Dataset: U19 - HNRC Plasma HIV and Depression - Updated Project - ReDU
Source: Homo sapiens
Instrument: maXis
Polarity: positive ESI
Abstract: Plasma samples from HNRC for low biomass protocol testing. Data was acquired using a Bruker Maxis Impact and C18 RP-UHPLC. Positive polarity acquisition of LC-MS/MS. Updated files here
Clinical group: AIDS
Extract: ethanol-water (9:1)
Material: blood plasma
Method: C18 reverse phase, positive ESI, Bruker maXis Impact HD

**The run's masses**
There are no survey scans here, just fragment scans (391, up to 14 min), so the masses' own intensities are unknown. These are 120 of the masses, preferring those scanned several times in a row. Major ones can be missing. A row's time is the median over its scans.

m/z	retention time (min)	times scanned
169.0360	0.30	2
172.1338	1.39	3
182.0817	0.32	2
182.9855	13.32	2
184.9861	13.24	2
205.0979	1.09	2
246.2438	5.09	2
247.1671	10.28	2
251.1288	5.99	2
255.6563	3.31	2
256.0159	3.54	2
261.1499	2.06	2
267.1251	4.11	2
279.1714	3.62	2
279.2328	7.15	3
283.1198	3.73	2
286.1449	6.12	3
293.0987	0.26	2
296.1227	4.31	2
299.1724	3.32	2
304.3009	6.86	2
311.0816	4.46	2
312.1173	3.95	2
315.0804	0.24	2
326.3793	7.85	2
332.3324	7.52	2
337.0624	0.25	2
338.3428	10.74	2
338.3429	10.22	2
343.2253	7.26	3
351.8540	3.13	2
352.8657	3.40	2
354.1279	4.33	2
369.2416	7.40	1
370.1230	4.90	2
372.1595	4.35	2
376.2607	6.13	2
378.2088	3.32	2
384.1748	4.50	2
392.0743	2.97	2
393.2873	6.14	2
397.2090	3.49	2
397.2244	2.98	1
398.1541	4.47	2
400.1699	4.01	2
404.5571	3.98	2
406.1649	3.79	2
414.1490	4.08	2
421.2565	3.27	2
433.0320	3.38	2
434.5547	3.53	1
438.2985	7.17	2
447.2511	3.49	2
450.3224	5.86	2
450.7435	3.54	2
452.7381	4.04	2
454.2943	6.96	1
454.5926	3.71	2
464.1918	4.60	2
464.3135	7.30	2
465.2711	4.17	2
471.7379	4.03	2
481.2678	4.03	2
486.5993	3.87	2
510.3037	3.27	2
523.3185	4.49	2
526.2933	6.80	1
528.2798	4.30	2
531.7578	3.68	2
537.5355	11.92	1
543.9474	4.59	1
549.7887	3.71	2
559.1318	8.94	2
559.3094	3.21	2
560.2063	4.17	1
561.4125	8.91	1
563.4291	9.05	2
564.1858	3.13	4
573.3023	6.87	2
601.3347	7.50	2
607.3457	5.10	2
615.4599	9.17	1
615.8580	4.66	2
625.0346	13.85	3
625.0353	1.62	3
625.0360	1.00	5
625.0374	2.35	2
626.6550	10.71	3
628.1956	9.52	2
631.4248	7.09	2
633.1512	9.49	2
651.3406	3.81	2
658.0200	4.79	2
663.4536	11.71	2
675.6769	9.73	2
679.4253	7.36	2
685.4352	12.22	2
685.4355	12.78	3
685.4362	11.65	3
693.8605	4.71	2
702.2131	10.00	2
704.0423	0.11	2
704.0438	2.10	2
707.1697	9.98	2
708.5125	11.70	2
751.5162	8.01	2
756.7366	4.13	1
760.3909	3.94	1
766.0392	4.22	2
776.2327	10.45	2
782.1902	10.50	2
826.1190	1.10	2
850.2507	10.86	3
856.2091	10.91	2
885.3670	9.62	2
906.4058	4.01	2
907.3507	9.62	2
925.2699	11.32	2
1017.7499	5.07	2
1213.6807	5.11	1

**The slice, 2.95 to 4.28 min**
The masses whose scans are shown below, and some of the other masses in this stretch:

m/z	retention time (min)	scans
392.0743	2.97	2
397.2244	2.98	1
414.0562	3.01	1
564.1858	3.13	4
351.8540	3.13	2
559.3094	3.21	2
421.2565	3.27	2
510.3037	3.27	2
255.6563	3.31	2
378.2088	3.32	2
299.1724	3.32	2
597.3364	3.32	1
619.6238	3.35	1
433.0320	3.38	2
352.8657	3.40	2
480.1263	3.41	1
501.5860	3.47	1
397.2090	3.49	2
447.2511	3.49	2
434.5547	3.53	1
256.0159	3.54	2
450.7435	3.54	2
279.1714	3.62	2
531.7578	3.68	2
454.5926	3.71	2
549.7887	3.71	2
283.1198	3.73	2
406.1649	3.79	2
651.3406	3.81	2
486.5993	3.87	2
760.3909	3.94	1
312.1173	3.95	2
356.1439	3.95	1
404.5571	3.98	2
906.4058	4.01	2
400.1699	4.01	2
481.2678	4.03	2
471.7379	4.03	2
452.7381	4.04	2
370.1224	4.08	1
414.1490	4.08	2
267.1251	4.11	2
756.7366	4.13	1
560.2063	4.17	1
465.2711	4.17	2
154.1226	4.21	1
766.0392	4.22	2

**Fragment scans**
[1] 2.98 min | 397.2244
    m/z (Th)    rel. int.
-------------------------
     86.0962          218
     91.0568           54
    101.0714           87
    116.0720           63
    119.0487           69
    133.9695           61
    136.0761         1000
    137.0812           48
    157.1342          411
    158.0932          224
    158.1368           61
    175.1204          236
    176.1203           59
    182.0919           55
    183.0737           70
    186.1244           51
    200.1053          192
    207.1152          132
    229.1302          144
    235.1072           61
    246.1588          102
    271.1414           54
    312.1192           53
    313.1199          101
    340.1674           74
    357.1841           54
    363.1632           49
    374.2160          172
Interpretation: Best ion formula, uncertain: C22H29N4O3+.
Fragment ions: 86.0962 = C5H12N+ | 101.0714 = C4H9N2O+ | 119.0487 = C8H7O+ | 136.0761 = C8H10NO+ | 157.1342 = C8H17N2O+ | 158.0932 = C6H12N3O2+ | 182.0919 = C8H12N3O2+ | 186.1244 = C8H16N3O2+ | 200.1053 = C11H12N4+• | 229.1302 = C9H17N4O3+ | 235.1072 = C12H15N2O3+ | 246.1588 = C14H20N3O+

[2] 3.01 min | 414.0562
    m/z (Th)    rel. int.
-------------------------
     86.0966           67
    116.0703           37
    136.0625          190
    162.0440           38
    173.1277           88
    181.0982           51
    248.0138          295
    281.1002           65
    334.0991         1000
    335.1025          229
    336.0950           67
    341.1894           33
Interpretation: Ion C17H17N3NaO4S2+, likely [M+Na]+ of C17H17N3O4S2; structure open. This ion alone may not settle the call.
Fragment ions: 86.0966 = C5H12N+ | 136.0625 = C7H8N2O+• | 334.0991 = C17H17N3NaOS+ (loss of SO3) | 336.0950 = C16H15N3NaO4+ (loss of CH2S2)

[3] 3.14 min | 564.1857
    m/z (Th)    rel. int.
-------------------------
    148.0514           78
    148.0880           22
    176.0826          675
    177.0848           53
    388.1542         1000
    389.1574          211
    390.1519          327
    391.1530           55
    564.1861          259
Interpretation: Ion C25H31ClN5O8+, likely [M+H]+ of C25H30ClN5O8; structure open. Likely class: Diazinanes.
Fragment ions: 176.0826 = C9H10N3O+ | 564.1861 = precursor
Structure candidates for C25H30ClN5O8 [M+H]+, most likely first: O=C(O)C1OC(Oc2ccc(N3CCN(CCCn4nc5ccccn5c4=O)CC3)cc2Cl)C(O)C(O)C1O (in silico) (21%) | none of these (79%)

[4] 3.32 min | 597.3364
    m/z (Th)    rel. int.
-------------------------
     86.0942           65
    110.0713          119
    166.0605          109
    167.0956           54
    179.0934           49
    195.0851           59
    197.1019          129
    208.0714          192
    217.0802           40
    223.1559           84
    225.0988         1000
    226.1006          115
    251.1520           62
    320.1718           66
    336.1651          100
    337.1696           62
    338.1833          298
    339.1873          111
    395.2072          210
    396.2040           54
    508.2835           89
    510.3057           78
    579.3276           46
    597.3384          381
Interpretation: Ion C26H45N8O8+, likely [M+H]+ of C26H44N8O8; structure open.
Fragment ions: 110.0713 = C5H8N3+ | 166.0605 = C7H8N3O2+ | 179.0934 = C8H11N4O+ | 197.1019 = C7H17O6+ | 208.0714 = C9H10N3O3+ | 223.1559 = C11H19N4O+ | 225.0988 = C9H13N4O3+ | 597.3384 = precursor

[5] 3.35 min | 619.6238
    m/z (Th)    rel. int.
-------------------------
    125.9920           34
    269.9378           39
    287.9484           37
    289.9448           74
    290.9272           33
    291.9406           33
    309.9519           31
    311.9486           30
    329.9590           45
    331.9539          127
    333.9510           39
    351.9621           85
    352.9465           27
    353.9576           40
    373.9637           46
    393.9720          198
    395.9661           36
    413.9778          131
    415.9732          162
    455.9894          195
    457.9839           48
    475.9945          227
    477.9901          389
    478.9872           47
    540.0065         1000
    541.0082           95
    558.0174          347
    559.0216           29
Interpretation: Likely inorganic or metal-containing ion.

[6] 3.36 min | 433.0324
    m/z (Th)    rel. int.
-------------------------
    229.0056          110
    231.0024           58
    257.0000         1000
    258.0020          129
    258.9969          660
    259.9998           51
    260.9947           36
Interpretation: Ion C15H15Cl2N4O7+, likely [M+H]+ of C15H14Cl2N4O7; structure open.
Fragment ions: 229.0056 = C13H6ClO2+ | 231.0024 = C4H8ClN2O7+
Structure candidates for C15H14Cl2N4O7 [M+H]+, most likely first: Nc1nc(=O)c(-c2cccc(Cl)c2Cl)nn1C1OC(C(=O)O)C(O)C(O)C1O (11%) | Nc1nnc(-c2cccc(Cl)c2Cl)c(=O)n1C1OC(C(=O)O)C(O)C(O)C1O (in silico) (4%) | none of these (85%)

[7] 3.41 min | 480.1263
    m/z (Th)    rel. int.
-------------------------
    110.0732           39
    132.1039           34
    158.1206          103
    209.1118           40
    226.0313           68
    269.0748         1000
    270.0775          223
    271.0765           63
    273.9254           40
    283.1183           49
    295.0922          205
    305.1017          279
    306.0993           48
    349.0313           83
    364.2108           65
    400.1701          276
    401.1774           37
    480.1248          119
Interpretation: Ion C21H26N3O6S2+, likely [M+H]+ of C21H25N3O6S2; structure open.
Fragment ions: 269.0748 = C15H13N2OS+ | 349.0313 = C15H13N2O4S2+ | 400.1701 = C21H26N3O3S+ (loss of SO3) | 480.1248 = precursor
Structure candidates for C21H25N3O6S2 [M+H]+, most likely first: O=S(=O)(O)Oc1ccc2c(c1)Sc1ccccc1C(N1CCN(CCOCCO)CC1)=N2 (in silico) (20%) | none of these (80%)

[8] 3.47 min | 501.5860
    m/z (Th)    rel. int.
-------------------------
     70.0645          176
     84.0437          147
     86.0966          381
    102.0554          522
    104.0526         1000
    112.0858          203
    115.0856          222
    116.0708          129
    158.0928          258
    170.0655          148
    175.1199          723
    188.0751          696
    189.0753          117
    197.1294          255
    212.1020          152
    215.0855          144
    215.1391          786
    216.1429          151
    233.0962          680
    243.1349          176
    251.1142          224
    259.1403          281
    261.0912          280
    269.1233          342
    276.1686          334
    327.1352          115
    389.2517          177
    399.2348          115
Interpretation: By mass alone: 116.0708 C5H10NO2+, 102.0554 C4H8NO2+, 86.0966 C5H12N+, 84.0437 C4H6NO+, 70.0645 C4H8N+. Possible markers: 86.0966 (leucine or isoleucine immonium), 70.0645 (proline immonium).

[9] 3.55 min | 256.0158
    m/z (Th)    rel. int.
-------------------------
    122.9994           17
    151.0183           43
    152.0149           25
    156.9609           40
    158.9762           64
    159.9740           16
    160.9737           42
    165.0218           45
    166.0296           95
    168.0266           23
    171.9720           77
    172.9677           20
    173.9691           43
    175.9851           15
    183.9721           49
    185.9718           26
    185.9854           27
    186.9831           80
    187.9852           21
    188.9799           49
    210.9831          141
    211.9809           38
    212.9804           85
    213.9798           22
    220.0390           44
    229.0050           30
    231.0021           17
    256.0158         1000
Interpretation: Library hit: lamotrigine; C9H7Cl2N5; [M+H]+; Nc1nnc(-c2cccc(Cl)c2Cl)c(N)n1.
Fragment ions: 165.0218 = C8H6ClN2+ (loss of CH2ClN3) | 166.0296 = C8H7ClN2+• | 171.9720 = C7H4Cl2N+ (loss of C2H4N4) | 172.9677 = C6H3Cl2N2+ (loss of C3H5N3) | 186.9831 = C7H5Cl2N2+ (loss of C2H3N3) | 213.9798 = C7H4Cl2N4+• | 220.0390 = C9H7ClN5+ (loss of HCl) | 229.0050 = C8H7Cl2N4+ (loss of HCN) | 256.0158 = precursor

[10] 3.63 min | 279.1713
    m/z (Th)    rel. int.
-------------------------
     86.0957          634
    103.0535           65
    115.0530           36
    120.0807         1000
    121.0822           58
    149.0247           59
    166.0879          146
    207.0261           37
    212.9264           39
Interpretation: [M+H]+ of H-Leu-Phe-OH (C15H22N2O3); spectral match. CC(C)CC(N)C(=O)NC(Cc1ccccc1)C(=O)O Isomers are not excluded.
Fragment ions: 86.0957 = C5H12N+ | 103.0535 = C8H7+ | 120.0807 = C8H10N+

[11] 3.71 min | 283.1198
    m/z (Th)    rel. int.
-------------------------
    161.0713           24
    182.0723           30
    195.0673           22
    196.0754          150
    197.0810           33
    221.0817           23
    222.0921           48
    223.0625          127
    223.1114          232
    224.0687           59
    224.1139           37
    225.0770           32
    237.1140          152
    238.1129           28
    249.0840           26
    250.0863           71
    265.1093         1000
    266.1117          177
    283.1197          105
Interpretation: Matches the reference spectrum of 12-Hydroxynevirapine. Formula C15H14N4O2, ion [M+H]+, structure O=C1Nc2c(CO)ccnc2N(C2CC2)c2ncccc21. A positional isomer or stereoisomer could give the same spectrum.
Fragment ions: 161.0713 = C9H9N2O+ | 195.0673 = C11H7N4+ (loss of C4H8O2) | 196.0754 = C13H10NO+ (loss of C2H5N3O) | 223.1114 = C14H13N3+• | 225.0770 = C12H9N4O+ (loss of C3H6O) | 237.1140 = C14H13N4+ (loss of CH2O2) | 265.1093 = C15H13N4O+ (loss of H2O) | 283.1197 = precursor

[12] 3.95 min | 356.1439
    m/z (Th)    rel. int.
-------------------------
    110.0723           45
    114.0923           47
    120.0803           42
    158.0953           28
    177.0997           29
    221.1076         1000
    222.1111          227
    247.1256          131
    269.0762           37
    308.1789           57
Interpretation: Ion C19H22N3O2S+, likely [M+H]+ of C19H21N3O2S; structure open. Likely class: Benzothiazepines.
Fragment ions: 120.0803 = C8H10N+ | 221.1076 = C15H13N2+ | 247.1256 = C14H19N2S+
Structure candidates for C19H21N3O2S [M+H]+, most likely first: O=S1c2ccccc2N=C(N2CCN(CCO)CC2)c2ccccc21 (in silico) (22%) | none of these (78%)

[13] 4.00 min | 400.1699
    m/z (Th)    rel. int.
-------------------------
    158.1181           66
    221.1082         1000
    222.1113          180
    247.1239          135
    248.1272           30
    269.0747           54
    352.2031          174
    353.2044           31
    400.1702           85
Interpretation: Neutral formula C21H25N3O3S ([M+H]+); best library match Quetiapine Sulfoxide, SMILES [O-][S+]1c2ccccc2N=C(N2CCN(CCOCCO)CC2)c2ccccc21.
Fragment ions: 158.1181 = C8H16NO2+ | 269.0747 = C15H13N2OS+ | 352.2031 = C21H26N3O2+ (loss of OS) | 400.1702 = precursor

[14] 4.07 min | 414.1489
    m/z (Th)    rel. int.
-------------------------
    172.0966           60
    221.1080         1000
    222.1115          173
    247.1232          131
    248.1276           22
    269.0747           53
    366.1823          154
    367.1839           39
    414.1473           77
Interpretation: Ion C21H24N3O4S+, likely [M+H]+ of C21H23N3O4S; structure open.

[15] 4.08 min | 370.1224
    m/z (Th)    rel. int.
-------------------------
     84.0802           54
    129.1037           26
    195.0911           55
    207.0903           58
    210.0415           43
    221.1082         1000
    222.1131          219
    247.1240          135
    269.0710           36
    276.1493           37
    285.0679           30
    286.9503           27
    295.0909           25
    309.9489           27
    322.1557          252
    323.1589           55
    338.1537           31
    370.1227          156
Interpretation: Ion C19H20N3O3S+, likely [M+H]+ of C19H19N3O3S; structure open.
Fragment ions: 84.0802 = C5H10N+ | 195.0911 = C13H11N2+ | 221.1082 = C15H13N2+ | 247.1240 = C17H15N2+ | 322.1557 = C19H20N3O2+ (loss of OS) | 370.1227 = precursor
Structure candidates for C19H19N3O3S [M+H]+, most likely first: O=C(O)CN1CCN(C2=Nc3ccccc3S(=O)c3ccccc32)CC1 (in silico) (22%) | none of these (78%)

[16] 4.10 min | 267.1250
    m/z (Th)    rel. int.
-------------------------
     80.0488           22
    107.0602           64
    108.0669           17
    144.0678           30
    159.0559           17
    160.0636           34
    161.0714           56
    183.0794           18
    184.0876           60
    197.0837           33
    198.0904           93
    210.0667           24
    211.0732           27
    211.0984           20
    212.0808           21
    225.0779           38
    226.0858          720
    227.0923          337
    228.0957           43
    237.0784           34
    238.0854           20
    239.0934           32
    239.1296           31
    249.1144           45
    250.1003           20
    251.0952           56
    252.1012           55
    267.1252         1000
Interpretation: C15H14N4O, seen as [M+H]+. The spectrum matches Nevirapine, Cc1ccnc2c1NC(=O)c1cccnc1N2C1CC1 (MSI level 2).
Fragment ions: 80.0488 = C5H6N+ | 107.0602 = C6H7N2+ | 159.0559 = C9H7N2O+ | 161.0714 = C9H9N2O+ | 184.0876 = C11H10N3+ (loss of C4H5NO) | 198.0904 = C13H12NO+ (loss of C2H3N3) | 210.0667 = C12H8N3O+ (loss of C3H7N) | 211.0984 = C12H11N4+ (loss of C3H4O) | 212.0808 = C12H10N3O+ (loss of C3H5N) | 225.0779 = C12H9N4O+ (loss of C3H6) | 226.0858 = C12H10N4O+• | 227.0923 = C12H11N4O+ (loss of C3H4) | 239.0934 = C13H11N4O+ (loss of C2H4) | 239.1296 = C14H15N4+ (loss of CO) | 249.1144 = C15H13N4+ (loss of H2O) | 267.1252 = precursor

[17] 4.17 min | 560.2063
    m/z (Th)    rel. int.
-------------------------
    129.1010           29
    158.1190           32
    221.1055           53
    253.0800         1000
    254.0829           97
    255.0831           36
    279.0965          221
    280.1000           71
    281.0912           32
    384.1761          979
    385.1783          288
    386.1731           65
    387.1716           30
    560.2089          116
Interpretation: Ion C27H34N3O8S+, likely [M+H]+ of C27H33N3O8S; structure open.
Fragment ions: 253.0800 = C15H13N2S+ | 279.0965 = C13H15N2O5+ | 560.2089 = precursor
Structure candidates for C27H33N3O8S [M+H]+, most likely first: O=C(O)C1OC(OCCOCCN2CCN(C3=Nc4ccccc4Sc4ccccc43)CC2)C(O)C(O)C1O (in silico) (21%) | none of these (79%)

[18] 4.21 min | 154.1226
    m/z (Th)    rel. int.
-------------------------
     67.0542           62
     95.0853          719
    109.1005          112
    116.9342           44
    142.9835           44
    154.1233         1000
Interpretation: Ion formula C9H16NO+; adduct and structure open.
Fragment ions: 67.0542 = C5H7+ (loss of C4H9NO) | 95.0853 = C7H11+ (loss of C2H5NO) | 109.1005 = C8H13+ (loss of CH3NO) | 154.1233 = precursor

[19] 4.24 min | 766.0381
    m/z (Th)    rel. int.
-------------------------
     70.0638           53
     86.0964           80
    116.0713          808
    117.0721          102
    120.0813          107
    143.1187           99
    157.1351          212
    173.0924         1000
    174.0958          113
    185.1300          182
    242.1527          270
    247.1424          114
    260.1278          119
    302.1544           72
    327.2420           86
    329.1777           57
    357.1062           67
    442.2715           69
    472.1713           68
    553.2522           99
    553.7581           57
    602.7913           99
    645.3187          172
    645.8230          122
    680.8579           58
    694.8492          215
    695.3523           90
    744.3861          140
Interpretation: By mass alone: 120.0813 C8H10N+, 116.0713 C5H10NO2+, 86.0964 C5H12N+.

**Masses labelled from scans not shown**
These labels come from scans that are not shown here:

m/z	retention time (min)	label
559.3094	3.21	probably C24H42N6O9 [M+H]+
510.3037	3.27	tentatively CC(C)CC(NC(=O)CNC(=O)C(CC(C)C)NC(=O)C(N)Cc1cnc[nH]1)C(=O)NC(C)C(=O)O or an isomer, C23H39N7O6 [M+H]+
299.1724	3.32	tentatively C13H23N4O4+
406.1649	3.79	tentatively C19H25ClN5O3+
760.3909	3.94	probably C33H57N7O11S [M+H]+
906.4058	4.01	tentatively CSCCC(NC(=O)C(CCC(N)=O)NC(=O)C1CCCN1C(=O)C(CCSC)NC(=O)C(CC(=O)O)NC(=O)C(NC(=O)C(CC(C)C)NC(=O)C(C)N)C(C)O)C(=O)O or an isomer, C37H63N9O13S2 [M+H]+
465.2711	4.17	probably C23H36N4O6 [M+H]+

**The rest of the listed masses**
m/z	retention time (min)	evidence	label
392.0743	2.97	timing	probably [M+H]+ of the molecule that gives 414.0562 (C17H17N3O4S2)
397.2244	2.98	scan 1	tentatively C22H29N4O3+
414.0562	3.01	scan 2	probably C17H17N3O4S2 [M+Na]+
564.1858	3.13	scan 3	probably C25H30ClN5O8 [M+H]+
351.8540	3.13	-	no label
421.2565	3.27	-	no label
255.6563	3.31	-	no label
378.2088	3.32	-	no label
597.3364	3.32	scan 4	probably C26H44N8O8 [M+H]+
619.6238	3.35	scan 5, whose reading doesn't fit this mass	no label
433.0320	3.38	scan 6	probably C15H14Cl2N4O7 [M+H]+
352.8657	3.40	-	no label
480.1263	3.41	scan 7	probably C21H25N3O6S2 [M+H]+
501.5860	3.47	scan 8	no label
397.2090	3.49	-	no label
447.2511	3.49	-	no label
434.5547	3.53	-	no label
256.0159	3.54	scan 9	putatively lamotrigine, C9H7Cl2N5 [M+H]+
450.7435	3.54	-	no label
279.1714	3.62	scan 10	putatively H-Leu-Phe-OH or an isomer, C15H22N2O3 [M+H]+
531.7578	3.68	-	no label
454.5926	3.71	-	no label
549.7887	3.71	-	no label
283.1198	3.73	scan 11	putatively 12-Hydroxynevirapine, C15H14N4O2 [M+H]+
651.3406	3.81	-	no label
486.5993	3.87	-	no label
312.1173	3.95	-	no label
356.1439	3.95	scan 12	probably C19H21N3O2S [M+H]+
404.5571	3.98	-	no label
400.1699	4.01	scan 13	putatively Quetiapine Sulfoxide, C21H25N3O3S [M+H]+
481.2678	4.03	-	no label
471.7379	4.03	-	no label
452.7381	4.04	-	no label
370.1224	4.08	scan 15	probably C19H19N3O3S [M+H]+
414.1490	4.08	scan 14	probably C21H23N3O4S [M+H]+
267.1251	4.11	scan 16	putatively Nevirapine, C15H14N4O [M+H]+
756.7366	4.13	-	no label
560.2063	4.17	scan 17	probably C27H33N3O8S [M+H]+
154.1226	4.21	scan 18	C9H16NO+
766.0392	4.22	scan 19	no label

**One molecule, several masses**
- At 3.01 min, 2 masses probably come from one molecule, C17H17N3O4S2: 414.0562 [M+Na]+ and 392.0743 [M+H]+.